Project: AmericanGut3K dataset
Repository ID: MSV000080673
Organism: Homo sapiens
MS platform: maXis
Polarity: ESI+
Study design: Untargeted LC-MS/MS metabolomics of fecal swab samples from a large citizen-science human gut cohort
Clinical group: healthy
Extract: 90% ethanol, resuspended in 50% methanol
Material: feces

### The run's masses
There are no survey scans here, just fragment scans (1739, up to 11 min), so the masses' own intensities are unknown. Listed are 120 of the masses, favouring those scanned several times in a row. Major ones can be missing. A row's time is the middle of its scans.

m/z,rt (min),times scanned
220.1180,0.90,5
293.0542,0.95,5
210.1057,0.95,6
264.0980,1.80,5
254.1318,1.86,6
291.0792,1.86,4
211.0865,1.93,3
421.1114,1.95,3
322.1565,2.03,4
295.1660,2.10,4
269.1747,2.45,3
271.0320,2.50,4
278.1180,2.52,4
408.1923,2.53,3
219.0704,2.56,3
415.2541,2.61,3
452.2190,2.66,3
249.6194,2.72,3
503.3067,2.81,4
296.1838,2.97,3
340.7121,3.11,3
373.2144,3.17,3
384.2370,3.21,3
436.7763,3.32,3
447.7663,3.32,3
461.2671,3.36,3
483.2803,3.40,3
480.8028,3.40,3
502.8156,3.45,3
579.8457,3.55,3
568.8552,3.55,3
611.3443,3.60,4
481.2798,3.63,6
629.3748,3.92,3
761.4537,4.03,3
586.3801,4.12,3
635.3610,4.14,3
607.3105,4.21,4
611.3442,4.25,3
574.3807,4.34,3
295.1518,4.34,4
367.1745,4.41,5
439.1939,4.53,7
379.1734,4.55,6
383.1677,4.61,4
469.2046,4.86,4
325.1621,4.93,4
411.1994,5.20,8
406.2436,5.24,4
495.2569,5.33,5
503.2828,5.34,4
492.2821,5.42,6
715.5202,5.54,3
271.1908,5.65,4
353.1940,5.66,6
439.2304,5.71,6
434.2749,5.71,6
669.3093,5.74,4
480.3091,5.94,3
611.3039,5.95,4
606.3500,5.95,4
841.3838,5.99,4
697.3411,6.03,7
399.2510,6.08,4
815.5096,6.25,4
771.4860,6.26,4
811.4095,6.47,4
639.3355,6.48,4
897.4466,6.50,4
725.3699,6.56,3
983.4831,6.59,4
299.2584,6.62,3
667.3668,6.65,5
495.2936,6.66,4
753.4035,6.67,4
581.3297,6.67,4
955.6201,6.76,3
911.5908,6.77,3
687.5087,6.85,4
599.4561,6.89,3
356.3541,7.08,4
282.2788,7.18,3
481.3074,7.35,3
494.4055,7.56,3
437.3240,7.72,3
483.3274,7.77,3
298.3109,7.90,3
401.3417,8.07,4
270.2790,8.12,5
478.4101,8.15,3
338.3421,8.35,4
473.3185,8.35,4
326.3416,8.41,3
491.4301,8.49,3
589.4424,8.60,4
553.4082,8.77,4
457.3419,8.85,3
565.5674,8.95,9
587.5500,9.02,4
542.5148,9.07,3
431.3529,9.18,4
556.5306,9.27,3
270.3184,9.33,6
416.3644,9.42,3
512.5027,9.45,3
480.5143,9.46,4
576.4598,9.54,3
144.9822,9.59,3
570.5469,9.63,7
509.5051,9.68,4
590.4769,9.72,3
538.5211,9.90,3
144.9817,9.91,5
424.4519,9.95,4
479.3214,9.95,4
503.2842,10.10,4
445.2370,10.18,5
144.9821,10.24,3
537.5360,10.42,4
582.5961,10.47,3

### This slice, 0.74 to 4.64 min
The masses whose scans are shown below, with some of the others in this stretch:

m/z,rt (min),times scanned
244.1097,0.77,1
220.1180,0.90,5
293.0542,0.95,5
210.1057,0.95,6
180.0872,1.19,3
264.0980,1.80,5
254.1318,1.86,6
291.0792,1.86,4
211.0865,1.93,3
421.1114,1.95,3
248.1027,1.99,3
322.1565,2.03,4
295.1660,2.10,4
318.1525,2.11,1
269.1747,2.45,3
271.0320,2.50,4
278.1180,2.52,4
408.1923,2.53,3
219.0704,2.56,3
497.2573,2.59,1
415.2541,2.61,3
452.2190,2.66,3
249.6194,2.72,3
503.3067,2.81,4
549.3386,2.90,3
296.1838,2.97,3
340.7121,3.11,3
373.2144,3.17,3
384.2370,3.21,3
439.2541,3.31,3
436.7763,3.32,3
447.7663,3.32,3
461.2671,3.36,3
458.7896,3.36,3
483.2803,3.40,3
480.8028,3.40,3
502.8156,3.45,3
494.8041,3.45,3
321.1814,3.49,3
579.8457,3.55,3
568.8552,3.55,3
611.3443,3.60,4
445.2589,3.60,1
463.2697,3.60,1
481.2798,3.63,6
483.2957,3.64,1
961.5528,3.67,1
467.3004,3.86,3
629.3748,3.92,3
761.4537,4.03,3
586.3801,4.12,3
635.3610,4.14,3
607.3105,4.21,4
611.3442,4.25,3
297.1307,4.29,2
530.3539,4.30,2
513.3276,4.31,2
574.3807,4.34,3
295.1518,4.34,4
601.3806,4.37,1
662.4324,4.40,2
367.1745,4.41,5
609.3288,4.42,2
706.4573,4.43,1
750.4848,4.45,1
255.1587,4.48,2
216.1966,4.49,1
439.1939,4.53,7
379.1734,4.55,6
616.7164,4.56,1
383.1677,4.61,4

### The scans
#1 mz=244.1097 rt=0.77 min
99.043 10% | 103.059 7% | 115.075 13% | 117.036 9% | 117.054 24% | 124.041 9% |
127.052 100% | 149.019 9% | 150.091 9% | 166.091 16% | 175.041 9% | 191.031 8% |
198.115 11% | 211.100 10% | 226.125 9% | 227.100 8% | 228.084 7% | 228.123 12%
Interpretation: Tentative formulas, best first: C11H19NO3P+ 0.28. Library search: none.

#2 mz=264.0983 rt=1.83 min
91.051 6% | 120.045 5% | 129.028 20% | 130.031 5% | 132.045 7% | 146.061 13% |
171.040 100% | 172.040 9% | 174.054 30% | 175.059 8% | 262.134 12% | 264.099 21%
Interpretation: Ion C12H14N3O4+, likely [M+H]+ of C12H13N3O4; structure open.
Fragment ions: 120.045 = C7H6NO+; 129.028 = C4H5N2O3+; 171.040 = C6H7N2O4+ (C6H7N lost); 172.040 = C10H6NO2+ (C2H8N2O2 lost); 174.054 = C10H8NO2+ (C2H6N2O2 lost); 264.099 = C12H14N3O4+ (precursor)

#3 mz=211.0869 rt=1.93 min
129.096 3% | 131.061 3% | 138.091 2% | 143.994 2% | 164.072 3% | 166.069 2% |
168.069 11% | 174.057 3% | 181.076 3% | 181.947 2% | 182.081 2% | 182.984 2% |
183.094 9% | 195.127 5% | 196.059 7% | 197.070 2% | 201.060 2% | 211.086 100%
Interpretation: Ion C13H11N2O+, likely [M+H]+ of C13H10N2O; structure open.

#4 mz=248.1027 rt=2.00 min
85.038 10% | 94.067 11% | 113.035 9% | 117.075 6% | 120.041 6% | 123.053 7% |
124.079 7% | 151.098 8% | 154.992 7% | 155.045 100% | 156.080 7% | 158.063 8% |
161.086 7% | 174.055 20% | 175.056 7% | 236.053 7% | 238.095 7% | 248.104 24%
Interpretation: Ion C12H14N3O3+, likely [M+H]+ of C12H13N3O3; structure open.
Fragment ions: 113.035 = C4H5N2O2+; 155.045 = C6H7N2O3+ (C6H7N lost); 156.080 = C11H10N+ (CH4N2O3 lost); 174.055 = C10H8NO2+ (C2H6N2O lost)

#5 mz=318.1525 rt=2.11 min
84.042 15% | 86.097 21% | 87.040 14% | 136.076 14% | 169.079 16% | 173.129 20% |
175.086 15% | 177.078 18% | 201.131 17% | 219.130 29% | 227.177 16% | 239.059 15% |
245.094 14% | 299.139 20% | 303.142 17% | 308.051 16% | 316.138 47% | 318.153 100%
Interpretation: By mass alone: 136.076 C8H10NO+, 86.097 C5H12N+. Possible markers: 136.076 (tyrosine immonium), 86.097 (leucine or isoleucine immonium). No confident formula. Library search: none.

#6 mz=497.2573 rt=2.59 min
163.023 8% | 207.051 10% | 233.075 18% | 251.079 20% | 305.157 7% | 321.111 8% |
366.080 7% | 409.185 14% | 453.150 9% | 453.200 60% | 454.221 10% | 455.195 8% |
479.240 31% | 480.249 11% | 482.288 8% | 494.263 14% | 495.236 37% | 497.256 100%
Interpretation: No confident formula. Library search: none.

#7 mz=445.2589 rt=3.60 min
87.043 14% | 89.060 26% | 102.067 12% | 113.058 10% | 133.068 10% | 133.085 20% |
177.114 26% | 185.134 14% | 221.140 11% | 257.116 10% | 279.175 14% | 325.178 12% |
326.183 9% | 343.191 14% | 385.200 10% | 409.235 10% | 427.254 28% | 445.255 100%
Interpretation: Best ion formula, uncertain: C26H37O6+. A better scan would help confirm this.

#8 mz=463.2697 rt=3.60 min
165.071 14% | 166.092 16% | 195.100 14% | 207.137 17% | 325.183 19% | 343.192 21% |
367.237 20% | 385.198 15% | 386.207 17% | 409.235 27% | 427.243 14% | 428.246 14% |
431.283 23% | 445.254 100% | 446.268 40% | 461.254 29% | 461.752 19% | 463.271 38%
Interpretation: The ion is C26H39O7+. A better scan would help confirm this.

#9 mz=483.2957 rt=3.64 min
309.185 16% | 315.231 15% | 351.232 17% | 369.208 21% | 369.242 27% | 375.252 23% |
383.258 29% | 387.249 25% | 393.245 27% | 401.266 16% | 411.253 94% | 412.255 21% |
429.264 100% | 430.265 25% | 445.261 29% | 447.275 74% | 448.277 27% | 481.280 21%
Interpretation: Best ion formula, uncertain: C26H43O8+.
Fragment ions: 315.231 = C21H31O2+; 351.232 = C24H31O2+; 369.208 = C23H29O4+; 369.242 = C24H33O3+; 375.252 = C23H35O4+; 383.258 = C25H35O3+; 393.245 = C19H37O8+ (C7H6 lost); 401.266 = C25H37O4+; 411.253 = C26H35O4+; 429.264 = C26H37O5+ (3 H2O lost); 447.275 = C26H39O6+ (2 H2O lost)

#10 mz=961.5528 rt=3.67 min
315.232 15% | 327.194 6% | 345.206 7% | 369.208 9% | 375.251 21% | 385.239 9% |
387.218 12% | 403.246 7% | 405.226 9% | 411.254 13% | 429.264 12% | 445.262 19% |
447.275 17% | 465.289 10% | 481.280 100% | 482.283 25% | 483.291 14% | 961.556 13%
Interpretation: Best ion formula, uncertain: C52H81O16+.
Fragment ions: 315.232 = C21H31O2+; 327.194 = C21H27O3+; 345.206 = C21H29O4+; 375.251 = C23H35O4+; 385.239 = C24H33O4+; 403.246 = C24H35O5+; 405.226 = C23H33O6+; 411.254 = C26H35O4+; 429.264 = C26H37O5+; 445.262 = C19H41O11+; 447.275 = C26H39O6+; 481.280 = C26H41O8+; 483.291 = C33H39O3+; 961.556 = C52H81O16+ (precursor)

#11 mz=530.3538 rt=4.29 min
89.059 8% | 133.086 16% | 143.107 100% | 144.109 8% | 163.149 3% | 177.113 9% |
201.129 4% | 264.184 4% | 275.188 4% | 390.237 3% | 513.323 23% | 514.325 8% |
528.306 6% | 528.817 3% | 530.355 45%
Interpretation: Tentatively CCCCCC(=O)OCCOCCOCCOCCOCCOCCOCCOCCOCCO (C24H48O11, [M+NH4]+).
Possible structures for C24H48O11 [M+NH4]+ (probability): CCCCCC(=O)OCCOCCOCCOCCOCCOCCOCCOCCOCCO (0.69); not listed (0.31)
Fragment ions: 89.059 = C4H9O2+; 143.107 = C8H15O2+; 177.113 = C8H17O4+; 513.323 = C24H49O11+ (NH3 lost); 530.355 = C24H52NO11+ (precursor)

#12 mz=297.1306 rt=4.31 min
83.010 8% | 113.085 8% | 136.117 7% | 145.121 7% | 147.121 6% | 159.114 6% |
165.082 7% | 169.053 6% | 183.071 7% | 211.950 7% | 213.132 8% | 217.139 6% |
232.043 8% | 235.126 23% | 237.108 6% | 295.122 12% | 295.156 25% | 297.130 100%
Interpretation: The ion is C13H22NaO6+. A better scan would help confirm this.

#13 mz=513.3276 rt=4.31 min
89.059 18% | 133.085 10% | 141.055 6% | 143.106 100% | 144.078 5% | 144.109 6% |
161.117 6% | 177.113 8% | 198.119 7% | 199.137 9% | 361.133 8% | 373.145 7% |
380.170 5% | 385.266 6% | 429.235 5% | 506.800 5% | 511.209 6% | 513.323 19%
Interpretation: Comes out with scan 11, and the two masses fit one molecule, C24H48O11, as [M+NH4]+ there and [M+H]+ here. That would make the ion C24H49O11+.
Fragment ions: 89.059 = C4H9O2+; 143.106 = C8H15O2+; 161.117 = C8H17O3+; 429.235 = C18H37O11+ (C6H12 lost); 513.323 = C24H49O11+ (precursor)

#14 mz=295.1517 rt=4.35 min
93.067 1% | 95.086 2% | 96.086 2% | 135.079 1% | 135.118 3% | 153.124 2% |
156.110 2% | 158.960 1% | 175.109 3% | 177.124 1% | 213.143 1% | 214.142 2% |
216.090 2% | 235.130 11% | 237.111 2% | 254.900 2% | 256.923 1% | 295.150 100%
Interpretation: The ion is C14H24NaO5+.

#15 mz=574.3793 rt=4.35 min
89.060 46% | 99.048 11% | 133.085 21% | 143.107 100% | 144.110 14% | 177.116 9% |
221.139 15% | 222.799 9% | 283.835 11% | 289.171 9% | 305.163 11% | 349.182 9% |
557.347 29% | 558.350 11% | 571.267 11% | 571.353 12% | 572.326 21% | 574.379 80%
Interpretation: Best ion formula, uncertain: C26H56NO12+.
Fragment ions: 89.060 = C4H9O2+; 143.107 = C8H15O2+; 221.139 = C13H19NO2+•; 305.163 = C17H23NO4+•; 574.379 = C26H56NO12+ (precursor)

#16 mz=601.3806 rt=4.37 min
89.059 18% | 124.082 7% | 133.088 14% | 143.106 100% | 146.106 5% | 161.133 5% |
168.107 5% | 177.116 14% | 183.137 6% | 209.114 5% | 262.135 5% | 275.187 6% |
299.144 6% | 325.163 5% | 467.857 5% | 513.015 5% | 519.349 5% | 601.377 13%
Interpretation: Best ion formula, uncertain: C28H57O13+.
Fragment ions: 89.059 = C4H9O2+; 143.106 = C8H15O2+; 183.137 = C11H19O2+; 299.144 = C22H19O+; 325.163 = C17H25O6+; 519.349 = C27H51O9+; 601.377 = C28H57O13+ (precursor)

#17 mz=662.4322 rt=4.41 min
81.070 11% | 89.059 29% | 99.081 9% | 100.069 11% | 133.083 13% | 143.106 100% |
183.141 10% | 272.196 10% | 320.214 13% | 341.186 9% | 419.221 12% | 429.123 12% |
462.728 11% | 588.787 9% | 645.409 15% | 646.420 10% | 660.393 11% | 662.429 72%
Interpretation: Best ion formula, uncertain: C30H64NO14+.
Fragment ions: 81.070 = C6H9+; 89.059 = C4H9O2+; 99.081 = C6H11O+; 143.106 = C8H15O2+; 320.214 = C23H28O+•; 662.429 = C30H64NO14+ (precursor)

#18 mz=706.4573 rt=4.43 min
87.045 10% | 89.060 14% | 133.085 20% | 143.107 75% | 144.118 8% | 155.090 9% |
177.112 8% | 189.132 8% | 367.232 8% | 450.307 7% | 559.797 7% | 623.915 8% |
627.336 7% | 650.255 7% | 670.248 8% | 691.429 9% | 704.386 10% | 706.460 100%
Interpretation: Best ion formula, uncertain: C32H68NO15+. A better scan would help confirm this.
Fragment ions: 89.060 = C4H9O2+; 143.107 = C8H15O2+; 177.112 = C8H17O4+; 367.232 = C17H35O8+; 706.460 = C32H68NO15+ (precursor)

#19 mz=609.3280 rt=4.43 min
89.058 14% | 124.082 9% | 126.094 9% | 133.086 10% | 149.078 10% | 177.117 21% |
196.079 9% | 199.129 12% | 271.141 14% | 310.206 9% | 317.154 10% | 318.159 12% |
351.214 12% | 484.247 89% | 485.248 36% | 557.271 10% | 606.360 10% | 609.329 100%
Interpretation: Ion C33H45N4O7+, likely [M+H]+ of C33H44N4O7; structure open. A better scan would help confirm this.
Fragment ions: 317.154 = C22H21O2+; 318.159 = C20H20N3O+; 484.247 = C31H34NO4+; 609.329 = C33H45N4O7+ (precursor)

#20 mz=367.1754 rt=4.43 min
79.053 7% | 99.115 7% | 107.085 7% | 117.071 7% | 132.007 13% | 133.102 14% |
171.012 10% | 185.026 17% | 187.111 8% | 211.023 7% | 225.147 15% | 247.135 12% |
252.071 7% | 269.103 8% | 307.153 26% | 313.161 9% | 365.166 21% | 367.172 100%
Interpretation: Best ion formula, uncertain: C17H28NaO7+. A better scan would help confirm this.

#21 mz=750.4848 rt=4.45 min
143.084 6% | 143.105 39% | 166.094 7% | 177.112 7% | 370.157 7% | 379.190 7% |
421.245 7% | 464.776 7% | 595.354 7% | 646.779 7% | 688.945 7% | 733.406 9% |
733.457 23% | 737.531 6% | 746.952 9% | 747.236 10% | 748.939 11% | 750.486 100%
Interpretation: Best ion formula, uncertain: C34H72NO16+. A better scan would help confirm this.

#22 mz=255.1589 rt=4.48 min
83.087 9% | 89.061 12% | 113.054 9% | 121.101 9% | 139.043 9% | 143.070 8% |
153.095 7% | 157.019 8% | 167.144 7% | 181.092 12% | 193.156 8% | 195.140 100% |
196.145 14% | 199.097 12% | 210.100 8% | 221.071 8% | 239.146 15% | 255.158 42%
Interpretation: Best ion formula, uncertain: C14H23O4+.

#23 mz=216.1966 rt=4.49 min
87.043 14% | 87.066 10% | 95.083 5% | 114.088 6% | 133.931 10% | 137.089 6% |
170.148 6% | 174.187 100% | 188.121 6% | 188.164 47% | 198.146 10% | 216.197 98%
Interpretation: The ion is C12H26NO2+. A better scan would help confirm this.

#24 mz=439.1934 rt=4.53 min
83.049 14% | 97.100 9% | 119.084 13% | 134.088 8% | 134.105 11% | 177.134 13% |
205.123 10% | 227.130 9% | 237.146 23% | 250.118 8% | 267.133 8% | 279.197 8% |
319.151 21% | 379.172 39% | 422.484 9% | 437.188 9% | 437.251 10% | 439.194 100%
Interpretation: Best ion formula, uncertain: C20H32NaO9+.

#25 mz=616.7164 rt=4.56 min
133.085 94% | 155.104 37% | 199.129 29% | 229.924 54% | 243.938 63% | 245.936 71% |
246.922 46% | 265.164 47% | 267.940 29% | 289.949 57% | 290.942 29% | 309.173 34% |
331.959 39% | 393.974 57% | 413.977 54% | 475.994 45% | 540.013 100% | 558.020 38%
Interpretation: Likely inorganic or metal-containing ion. A better scan would help confirm this.

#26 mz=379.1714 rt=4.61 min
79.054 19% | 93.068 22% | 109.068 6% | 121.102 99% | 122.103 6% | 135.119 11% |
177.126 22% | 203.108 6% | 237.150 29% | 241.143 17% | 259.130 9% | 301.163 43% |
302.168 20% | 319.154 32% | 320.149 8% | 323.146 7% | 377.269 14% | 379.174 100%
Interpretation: Ion C18H28NaO7+, likely [M+Na]+ of C18H28O7; structure open. Class: Carboxylic acids and derivatives. A better scan would help confirm this.
Fragment ions: 79.054 = C6H7+; 121.102 = C9H13+; 177.126 = C10H18NaO+; 237.150 = C14H21O3+; 241.143 = C13H21O4+; 259.130 = C14H20NaO3+; 319.154 = C18H23O5+; 323.146 = C15H24NaO6+ (C3H4O lost); 379.174 = C18H28NaO7+ (precursor)

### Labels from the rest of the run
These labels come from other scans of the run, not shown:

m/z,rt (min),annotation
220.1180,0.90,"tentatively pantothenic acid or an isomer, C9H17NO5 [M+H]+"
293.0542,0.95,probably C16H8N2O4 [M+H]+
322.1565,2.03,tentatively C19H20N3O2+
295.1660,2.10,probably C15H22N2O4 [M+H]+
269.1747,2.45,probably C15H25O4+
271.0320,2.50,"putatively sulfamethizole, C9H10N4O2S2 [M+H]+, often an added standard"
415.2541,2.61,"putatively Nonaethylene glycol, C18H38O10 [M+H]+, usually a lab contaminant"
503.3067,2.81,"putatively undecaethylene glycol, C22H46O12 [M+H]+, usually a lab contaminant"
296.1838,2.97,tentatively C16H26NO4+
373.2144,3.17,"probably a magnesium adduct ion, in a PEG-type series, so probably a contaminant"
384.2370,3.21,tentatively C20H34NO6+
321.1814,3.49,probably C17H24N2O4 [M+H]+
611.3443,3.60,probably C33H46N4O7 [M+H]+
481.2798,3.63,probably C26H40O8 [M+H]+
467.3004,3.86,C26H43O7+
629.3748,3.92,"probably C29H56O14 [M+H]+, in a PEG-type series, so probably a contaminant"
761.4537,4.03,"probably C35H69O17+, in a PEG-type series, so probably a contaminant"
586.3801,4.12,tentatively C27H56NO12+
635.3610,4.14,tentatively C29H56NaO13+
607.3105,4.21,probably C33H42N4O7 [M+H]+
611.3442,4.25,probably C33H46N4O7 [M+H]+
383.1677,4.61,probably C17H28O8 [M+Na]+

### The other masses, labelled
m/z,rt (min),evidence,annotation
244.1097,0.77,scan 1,not assigned
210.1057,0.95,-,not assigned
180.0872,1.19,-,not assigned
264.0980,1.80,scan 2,probably C12H13N3O4 [M+H]+
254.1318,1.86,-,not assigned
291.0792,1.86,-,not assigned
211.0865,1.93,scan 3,probably C13H10N2O [M+H]+
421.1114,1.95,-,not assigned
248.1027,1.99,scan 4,probably C12H13N3O3 [M+H]+
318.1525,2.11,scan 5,not assigned
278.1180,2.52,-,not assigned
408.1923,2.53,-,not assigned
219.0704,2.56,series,"likely an ethoxylated polymer, in a series 44.026 Da apart in neutral mass"
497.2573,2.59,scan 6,not assigned
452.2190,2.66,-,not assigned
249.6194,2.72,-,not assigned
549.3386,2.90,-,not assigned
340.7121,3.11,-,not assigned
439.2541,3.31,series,"likely an ethoxylated polymer, in a series 44.026 Da apart in neutral mass"
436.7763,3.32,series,"likely an ethoxylated polymer, in a series 44.026 Da apart in neutral mass"
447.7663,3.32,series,"likely an ethoxylated polymer, in a series 44.026 Da apart in neutral mass"
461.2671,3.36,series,"likely an ethoxylated polymer, in a series 44.026 Da apart in neutral mass"
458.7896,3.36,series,"likely an ethoxylated polymer, in a series 44.026 Da apart in neutral mass"
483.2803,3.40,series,"likely an ethoxylated polymer, in a series 44.026 Da apart in neutral mass"
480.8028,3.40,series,"likely an ethoxylated polymer, in a series 44.026 Da apart in neutral mass"
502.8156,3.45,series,"likely an ethoxylated polymer, in a series 44.026 Da apart in neutral mass"
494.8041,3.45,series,"likely an ethoxylated polymer, in a series 44.026 Da apart in neutral mass"
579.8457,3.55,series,"likely an ethoxylated polymer, in a series 44.026 Da apart in neutral mass"
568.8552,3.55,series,"likely an ethoxylated polymer, in a series 44.026 Da apart in neutral mass"
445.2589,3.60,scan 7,tentatively C26H37O6+
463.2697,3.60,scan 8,probably C26H39O7+
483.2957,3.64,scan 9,tentatively C26H43O8+
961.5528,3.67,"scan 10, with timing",probably [2M+H]+ of the molecule that gives 481.2798 (C26H40O8)
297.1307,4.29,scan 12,probably C13H22NaO6+
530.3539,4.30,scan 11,"tentatively CCCCCC(=O)OCCOCCOCCOCCOCCOCCOCCOCCOCCO, C24H48O11 [M+NH4]+, usually a lab contaminant"
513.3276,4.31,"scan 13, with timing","probably [M+H]+ of the molecule that gives 530.3539 (tentatively CCCCCC(=O)OCCOCCOCCOCCOCCOCCOCCOCCOCCO), usually a lab contaminant"
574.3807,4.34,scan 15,tentatively C26H56NO12+
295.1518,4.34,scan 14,probably C14H24NaO5+
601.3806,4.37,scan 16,tentatively C28H57O13+
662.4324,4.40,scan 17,tentatively C30H64NO14+
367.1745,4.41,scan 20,tentatively C17H28NaO7+
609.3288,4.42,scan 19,probably C33H44N4O7 [M+H]+
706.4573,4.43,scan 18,tentatively C32H68NO15+
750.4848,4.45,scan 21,tentatively C34H72NO16+
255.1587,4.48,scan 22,tentatively C14H23O4+
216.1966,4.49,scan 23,probably C12H26NO2+
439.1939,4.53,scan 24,tentatively C20H32NaO9+
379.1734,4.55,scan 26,probably C18H28O7 [M+Na]+
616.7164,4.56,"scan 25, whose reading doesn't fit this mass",not assigned

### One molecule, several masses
- At 3.63 min, 2 masses probably come from one molecule, C26H40O8: 481.2798 [M+H]+ and 961.5528 [2M+H]+.
- At 4.30 min, 2 masses probably come from one molecule, tentatively CCCCCC(=O)OCCOCCOCCOCCOCCOCCOCCOCCOCCO (C24H48O11), usually a lab contaminant: 530.3539 [M+NH4]+ and 513.3276 [M+H]+.